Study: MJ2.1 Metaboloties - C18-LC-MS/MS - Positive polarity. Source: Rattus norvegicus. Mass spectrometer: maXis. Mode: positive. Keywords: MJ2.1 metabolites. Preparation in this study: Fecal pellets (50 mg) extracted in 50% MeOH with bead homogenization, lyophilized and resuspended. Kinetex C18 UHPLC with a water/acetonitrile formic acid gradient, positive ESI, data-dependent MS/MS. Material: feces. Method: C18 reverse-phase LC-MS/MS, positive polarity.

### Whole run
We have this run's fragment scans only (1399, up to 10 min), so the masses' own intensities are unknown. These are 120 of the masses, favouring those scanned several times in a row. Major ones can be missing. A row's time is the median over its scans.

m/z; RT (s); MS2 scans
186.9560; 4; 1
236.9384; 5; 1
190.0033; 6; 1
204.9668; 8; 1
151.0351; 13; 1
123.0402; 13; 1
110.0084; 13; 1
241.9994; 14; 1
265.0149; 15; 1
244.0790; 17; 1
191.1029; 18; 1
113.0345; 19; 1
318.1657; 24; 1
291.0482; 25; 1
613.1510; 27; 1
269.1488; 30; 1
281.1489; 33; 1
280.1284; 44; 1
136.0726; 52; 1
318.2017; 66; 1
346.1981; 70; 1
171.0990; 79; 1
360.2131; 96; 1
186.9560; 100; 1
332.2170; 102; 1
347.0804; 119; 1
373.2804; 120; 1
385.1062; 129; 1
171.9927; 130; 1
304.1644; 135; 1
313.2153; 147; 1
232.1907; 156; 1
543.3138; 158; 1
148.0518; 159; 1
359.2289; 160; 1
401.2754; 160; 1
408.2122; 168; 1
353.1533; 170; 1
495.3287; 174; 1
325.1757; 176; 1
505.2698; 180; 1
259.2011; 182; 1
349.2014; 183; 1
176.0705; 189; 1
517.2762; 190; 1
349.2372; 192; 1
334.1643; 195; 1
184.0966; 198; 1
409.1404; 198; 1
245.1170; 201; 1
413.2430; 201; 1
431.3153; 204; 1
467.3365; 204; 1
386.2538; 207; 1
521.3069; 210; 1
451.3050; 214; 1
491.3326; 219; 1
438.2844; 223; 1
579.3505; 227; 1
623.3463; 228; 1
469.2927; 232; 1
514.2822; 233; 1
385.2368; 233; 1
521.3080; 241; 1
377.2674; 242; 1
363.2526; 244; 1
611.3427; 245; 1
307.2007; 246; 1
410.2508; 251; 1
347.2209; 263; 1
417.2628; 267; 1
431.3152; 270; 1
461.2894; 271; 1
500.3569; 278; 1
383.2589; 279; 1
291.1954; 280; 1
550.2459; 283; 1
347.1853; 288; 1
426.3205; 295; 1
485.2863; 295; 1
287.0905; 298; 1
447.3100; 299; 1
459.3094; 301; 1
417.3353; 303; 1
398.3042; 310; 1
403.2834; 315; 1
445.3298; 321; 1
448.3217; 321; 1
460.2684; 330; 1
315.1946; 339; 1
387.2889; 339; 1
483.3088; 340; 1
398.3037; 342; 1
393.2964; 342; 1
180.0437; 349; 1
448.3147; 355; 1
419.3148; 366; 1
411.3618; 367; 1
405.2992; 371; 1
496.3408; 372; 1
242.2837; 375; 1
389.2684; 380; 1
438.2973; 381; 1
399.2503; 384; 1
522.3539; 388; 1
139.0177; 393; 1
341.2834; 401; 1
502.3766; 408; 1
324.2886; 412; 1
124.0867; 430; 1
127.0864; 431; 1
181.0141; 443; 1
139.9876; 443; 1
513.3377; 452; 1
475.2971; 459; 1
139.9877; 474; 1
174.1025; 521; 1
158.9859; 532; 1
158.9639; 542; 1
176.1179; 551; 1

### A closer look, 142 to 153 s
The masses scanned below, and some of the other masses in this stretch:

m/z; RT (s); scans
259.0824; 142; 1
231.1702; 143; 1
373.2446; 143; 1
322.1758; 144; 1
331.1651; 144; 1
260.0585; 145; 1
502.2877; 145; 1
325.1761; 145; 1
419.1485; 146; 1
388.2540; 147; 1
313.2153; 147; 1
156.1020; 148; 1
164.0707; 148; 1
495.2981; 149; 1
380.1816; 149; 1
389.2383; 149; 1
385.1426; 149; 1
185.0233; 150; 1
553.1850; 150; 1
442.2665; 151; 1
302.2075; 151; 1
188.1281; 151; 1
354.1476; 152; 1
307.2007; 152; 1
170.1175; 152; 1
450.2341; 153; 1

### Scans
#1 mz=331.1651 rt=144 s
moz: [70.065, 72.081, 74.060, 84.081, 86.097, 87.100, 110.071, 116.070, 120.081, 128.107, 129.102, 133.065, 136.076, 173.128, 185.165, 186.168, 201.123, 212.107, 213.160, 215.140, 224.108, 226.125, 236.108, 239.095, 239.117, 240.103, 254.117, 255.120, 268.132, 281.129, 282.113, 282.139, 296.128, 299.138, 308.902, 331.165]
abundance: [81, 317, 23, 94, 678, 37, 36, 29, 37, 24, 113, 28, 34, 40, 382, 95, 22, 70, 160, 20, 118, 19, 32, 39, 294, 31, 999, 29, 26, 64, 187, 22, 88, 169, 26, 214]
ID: Ranked ion formulas (unconfirmed): C18H23N2O4+, score 0.67. The first would be C18H22N2O4 as [M+H]+. If C18H23N2O4+: fragments: 299.138 C17H19N2O3+, 296.128 C18H18NO3+, 282.113 C17H16NO3+, 281.129 C17H17N2O2+, 254.117 C16H16NO2+, 239.117 C15H15N2O+, 224.108 C15H14NO+, 212.107 C14H14NO+, 173.128 C8H17N2O2+, 129.102 C6H13N2O+, 86.097 C5H12N+, 84.081 C5H10N+, 72.081 C4H10N+, 70.065 C4H8N+. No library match.

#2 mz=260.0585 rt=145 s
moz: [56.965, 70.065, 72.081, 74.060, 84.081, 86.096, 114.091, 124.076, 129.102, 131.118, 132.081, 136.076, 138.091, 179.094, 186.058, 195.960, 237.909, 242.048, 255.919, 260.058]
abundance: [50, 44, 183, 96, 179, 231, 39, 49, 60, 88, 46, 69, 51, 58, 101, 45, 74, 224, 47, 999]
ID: Ion formula probably C10H14NO5S+. This spectrum alone may not be enough to confirm it.
Assigned peaks: m/z 260.058 precursor; m/z 242.048 C10H12NO4S+ (loss of H2O); m/z 186.058 C8H12NO2S+ (loss of C2H2O3); m/z 179.094 C10H13NO2+•; m/z 138.091 C8H12NO+; m/z 136.076 C8H10NO+; m/z 132.081 C9H10N+; m/z 124.076 C7H10NO+; m/z 114.091 C6H12NO+; m/z 84.081 C5H10N+; m/z 74.060 C3H8NO+; m/z 72.081 C4H10N+; m/z 70.065 C4H8N+

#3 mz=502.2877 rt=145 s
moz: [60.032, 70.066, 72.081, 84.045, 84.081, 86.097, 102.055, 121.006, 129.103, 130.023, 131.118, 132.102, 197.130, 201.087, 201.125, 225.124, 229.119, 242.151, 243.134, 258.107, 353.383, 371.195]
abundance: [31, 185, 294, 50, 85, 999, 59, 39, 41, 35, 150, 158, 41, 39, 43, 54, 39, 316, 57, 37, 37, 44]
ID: Ion formula probably C22H40N5O8+.
Assigned peaks: m/z 243.134 C11H19N2O4+; m/z 242.151 C11H20N3O3+; m/z 225.124 C11H17N2O3+; m/z 132.102 C6H14NO2+; m/z 131.118 C6H15N2O+; m/z 129.103 C6H13N2O+; m/z 102.055 C4H8NO2+; m/z 86.097 C5H12N+; m/z 84.081 C5H10N+; m/z 84.045 C4H6NO+; m/z 72.081 C4H10N+; m/z 70.066 C4H8N+

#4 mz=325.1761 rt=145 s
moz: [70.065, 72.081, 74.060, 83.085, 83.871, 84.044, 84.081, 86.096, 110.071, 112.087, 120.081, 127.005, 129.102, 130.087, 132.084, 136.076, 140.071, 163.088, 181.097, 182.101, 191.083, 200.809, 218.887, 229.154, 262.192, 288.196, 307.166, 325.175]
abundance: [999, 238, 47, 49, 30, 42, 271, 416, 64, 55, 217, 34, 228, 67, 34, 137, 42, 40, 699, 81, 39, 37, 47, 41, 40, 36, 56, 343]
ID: Ranked ion formulas (unconfirmed): C16H25N2O5+, score 0.85. The first would be C16H24N2O5 as [M+H]+. If C16H25N2O5+: assigned product ions: 307.166 C16H23N2O4+, 229.154 C11H21N2O3+, 181.097 C9H13N2O2+, 163.088 C9H11N2O+, 140.071 C7H10NO2+, 136.076 C8H10NO+, 130.087 C6H12NO2+, 129.102 C6H13N2O+, 120.081 C8H10N+, 86.096 C5H12N+, 84.081 C5H10N+, 84.044 C4H6NO+, 83.085 C6H11+, 74.060 C3H8NO+, 72.081 C4H10N+, 70.065 C4H8N+. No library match.

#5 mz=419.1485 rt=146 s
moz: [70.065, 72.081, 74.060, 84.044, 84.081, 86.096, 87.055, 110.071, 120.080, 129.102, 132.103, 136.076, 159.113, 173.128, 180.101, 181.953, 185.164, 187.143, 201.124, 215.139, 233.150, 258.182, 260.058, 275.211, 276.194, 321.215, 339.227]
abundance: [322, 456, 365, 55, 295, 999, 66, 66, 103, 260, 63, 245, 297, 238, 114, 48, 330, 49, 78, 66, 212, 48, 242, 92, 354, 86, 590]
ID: By mass alone: 173.128 C8H17N2O2+, 159.113 C7H15N2O2+, 120.080 C8H10N+, 110.071 C5H8N3+, 87.055 C3H7N2O+, 86.096 C5H12N+, 84.081 C5H10N+, 84.044 C4H6NO+, 74.060 C3H8NO+, 72.081 C4H10N+, 70.065 C4H8N+. No formula scored well. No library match.

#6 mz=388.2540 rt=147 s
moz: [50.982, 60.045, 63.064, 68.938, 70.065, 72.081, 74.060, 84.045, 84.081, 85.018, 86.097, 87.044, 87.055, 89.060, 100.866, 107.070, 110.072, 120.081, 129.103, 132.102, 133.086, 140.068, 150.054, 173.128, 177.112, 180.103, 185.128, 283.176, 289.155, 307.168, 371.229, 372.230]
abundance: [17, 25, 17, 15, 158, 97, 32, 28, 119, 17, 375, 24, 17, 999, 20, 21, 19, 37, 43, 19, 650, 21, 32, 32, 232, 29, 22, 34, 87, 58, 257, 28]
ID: The ion is C16H38NO9+.
Assigned peaks: m/z 371.229 C16H35O9+ (loss of NH3); m/z 177.112 C8H17O4+; m/z 133.086 C6H13O3+; m/z 89.060 C4H9O2+

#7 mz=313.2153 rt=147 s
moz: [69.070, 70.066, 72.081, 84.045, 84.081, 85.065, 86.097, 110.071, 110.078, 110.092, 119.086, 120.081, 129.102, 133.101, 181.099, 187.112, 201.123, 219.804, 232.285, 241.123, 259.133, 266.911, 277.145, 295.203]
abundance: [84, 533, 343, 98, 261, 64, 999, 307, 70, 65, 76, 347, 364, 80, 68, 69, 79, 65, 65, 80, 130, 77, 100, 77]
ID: By mass alone: 133.101 C10H13+, 120.081 C8H10N+, 119.086 C9H11+, 110.071 C5H8N3+, 86.097 C5H12N+, 85.065 C5H9O+, 84.081 C5H10N+, 84.045 C4H6NO+, 72.081 C4H10N+, 70.066 C4H8N+, 69.070 C5H9+. No formula scored well. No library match.

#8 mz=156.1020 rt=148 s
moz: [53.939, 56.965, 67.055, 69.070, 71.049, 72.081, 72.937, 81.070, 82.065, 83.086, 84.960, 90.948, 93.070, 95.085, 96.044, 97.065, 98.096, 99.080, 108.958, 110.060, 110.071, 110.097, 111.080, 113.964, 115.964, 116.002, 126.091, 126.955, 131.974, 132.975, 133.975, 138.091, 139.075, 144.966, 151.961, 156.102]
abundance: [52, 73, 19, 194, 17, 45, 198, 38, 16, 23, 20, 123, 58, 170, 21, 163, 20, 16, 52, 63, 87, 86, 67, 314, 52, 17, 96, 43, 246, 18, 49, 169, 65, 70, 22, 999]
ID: The ion is C8H14NO2+.

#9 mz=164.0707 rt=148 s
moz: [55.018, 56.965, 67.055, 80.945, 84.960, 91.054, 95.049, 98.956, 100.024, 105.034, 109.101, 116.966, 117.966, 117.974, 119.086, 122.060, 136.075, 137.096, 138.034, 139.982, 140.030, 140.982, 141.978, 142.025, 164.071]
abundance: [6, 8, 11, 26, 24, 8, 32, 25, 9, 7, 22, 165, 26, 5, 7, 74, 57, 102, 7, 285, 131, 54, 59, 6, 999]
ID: Neutral losses: CO to 136.075, C2H2O to 122.060. By mass alone: 95.049 C6H7O+. No formula scored well. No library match.

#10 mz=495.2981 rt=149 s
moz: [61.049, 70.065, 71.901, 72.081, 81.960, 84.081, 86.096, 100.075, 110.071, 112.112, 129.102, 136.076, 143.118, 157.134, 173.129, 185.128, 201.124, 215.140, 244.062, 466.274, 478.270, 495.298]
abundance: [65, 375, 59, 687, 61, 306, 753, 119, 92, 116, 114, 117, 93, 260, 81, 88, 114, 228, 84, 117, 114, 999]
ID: C28H39N4O4+; most likely C28H38N4O4 as [M+H]+. No structure assigned. A better scan would help confirm this.
Assigned peaks: m/z 495.298 precursor; m/z 478.270 C28H36N3O4+ (loss of NH3); m/z 215.140 C10H19N2O3+; m/z 201.124 C9H17N2O3+; m/z 185.128 C9H17N2O2+; m/z 173.129 C8H17N2O2+; m/z 157.134 C8H17N2O+; m/z 143.118 C7H15N2O+; m/z 136.076 C8H10NO+; m/z 129.102 C6H13N2O+; m/z 112.112 C7H14N+; m/z 110.071 C5H8N3+; m/z 100.075 C5H10NO+; m/z 86.096 C5H12N+; m/z 84.081 C5H10N+; m/z 72.081 C4H10N+; m/z 70.065 C4H8N+

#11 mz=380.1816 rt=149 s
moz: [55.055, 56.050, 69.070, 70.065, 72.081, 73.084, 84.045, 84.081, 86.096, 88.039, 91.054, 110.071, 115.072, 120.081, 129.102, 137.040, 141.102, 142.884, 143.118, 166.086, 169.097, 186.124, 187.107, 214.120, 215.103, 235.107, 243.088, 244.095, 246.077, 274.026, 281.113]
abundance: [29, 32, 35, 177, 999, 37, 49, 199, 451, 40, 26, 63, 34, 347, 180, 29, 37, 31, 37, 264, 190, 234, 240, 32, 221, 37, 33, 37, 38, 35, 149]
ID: Tentatively Val-Asp-Phe, CC(C)C(N)C(=O)NC(CC(=O)O)C(=O)NC(Cc1ccccc1)C(=O)O or a related isomer (C18H25N3O6, [M+H]+).
Assigned peaks: m/z 281.113 C13H17N2O5+ (loss of C5H9NO); m/z 215.103 C9H15N2O4+; m/z 187.107 C8H15N2O3+; m/z 186.124 C8H16N3O2+; m/z 169.097 C8H13N2O2+; m/z 166.086 C9H12NO2+; m/z 129.102 C6H13N2O+; m/z 120.081 C8H10N+; m/z 110.071 C5H8N3+; m/z 88.039 C3H6NO2+; m/z 86.096 C5H12N+; m/z 84.081 C5H10N+; m/z 84.045 C4H6NO+; m/z 72.081 C4H10N+; m/z 70.065 C4H8N+

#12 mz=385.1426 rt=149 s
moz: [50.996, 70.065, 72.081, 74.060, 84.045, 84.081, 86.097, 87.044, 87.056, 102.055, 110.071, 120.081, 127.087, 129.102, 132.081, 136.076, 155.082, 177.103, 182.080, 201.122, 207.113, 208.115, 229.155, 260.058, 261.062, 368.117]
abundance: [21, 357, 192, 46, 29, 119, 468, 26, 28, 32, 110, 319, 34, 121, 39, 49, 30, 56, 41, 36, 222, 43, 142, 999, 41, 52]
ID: Ranked ion formulas (unconfirmed): C17H25N2O6S+, score 0.82. If C17H25N2O6S+: assigned product ions: 368.117 C17H22NO6S+, 260.058 C10H14NO5S+, 229.155 C11H21N2O3+, 207.113 C11H15N2O2+, 182.080 C9H12NO3+, 177.103 C10H13N2O+, 136.076 C8H10NO+, 129.102 C6H13N2O+, 120.081 C8H10N+, 86.097 C5H12N+, 84.081 C5H10N+, 74.060 C3H8NO+, 72.081 C4H10N+, 70.065 C4H8N+. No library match.

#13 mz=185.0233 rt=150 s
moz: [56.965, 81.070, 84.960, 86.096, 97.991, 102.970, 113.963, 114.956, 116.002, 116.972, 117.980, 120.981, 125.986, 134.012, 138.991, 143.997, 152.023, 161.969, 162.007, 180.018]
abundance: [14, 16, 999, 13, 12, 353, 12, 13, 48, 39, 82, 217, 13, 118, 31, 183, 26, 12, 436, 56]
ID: Probably not a sample metabolite as such: calcium adduct ion, CaC5H9N2O3+.

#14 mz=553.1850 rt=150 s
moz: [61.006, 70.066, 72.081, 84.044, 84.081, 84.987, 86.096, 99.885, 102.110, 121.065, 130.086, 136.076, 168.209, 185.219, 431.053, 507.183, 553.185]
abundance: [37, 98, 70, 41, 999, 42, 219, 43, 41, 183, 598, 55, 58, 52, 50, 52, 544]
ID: Ranked ion formulas (unconfirmed): C21H33N2O15+, score 0.63. The first would be C21H32N2O15 as [M+H]+. If C21H33N2O15+: peaks explained: 507.183 C20H31N2O13+, 136.076 C8H10NO+, 130.086 C6H12NO2+, 121.065 C8H9O+, 86.096 C5H12N+, 84.081 C5H10N+, 84.044 C4H6NO+, 72.081 C4H10N+, 70.066 C4H8N+. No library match.

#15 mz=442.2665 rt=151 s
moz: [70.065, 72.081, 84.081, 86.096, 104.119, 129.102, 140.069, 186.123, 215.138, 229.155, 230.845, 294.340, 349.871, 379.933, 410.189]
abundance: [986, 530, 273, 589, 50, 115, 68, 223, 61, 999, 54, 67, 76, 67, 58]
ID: C20H36N5O6+; most likely C20H35N5O6 as [M+H]+. No structure assigned.
Assigned peaks: m/z 229.155 C11H21N2O3+; m/z 215.138 C10H19N2O3+; m/z 186.123 C8H16N3O2+; m/z 129.102 C6H13N2O+; m/z 104.119 C4H14N3+; m/z 86.096 C5H12N+; m/z 84.081 C5H10N+; m/z 72.081 C4H10N+; m/z 70.065 C4H8N+
Candidates for C20H35N5O6 [M+H]+, with the chance of each: CCC(C)C(NC(=O)C1CCCN1C(=O)C(NC(=O)C(N)CC(N)=O)C(C)C)C(=O)O (in silico), p=0.10; CC(C)CC(NC(=O)C1CCCN1C(=O)C(NC(=O)C(N)CC(N)=O)C(C)C)C(=O)O (in silico), p=0.05; other, p=0.85

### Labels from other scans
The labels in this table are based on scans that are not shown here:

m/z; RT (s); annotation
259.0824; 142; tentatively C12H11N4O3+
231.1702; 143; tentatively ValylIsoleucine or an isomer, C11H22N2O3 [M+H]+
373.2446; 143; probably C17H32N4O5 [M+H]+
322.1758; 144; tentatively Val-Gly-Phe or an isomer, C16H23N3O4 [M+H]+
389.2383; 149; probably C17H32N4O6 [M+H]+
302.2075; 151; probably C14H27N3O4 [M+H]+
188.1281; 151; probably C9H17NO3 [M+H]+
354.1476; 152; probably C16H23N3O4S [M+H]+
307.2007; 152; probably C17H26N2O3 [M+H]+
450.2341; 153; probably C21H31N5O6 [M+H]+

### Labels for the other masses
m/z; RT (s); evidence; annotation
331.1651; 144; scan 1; unlabelled
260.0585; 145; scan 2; tentatively C10H14NO5S+
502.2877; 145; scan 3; tentatively C22H40N5O8+
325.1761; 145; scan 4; unlabelled
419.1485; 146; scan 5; unlabelled
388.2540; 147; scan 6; C16H38NO9+
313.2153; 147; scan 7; unlabelled
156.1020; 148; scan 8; probably C8H14NO2+
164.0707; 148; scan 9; unlabelled
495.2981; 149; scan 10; probably C28H38N4O4 [M+H]+
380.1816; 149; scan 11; tentatively Val-Asp-Phe or an isomer, C18H25N3O6 [M+H]+
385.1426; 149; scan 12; unlabelled
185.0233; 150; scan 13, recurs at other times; probably a calcium adduct ion (perhaps background, or a peak's tail)
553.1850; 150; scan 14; unlabelled
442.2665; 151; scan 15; probably C20H35N5O6 [M+H]+
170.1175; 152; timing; probably [M+H-H2O]+ of the molecule that gives 188.1281 (C9H17NO3)

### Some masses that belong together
- At 151 s, 2 masses probably come from one molecule, C9H17NO3: 188.1281 [M+H]+ and 170.1175 [M+H-H2O]+.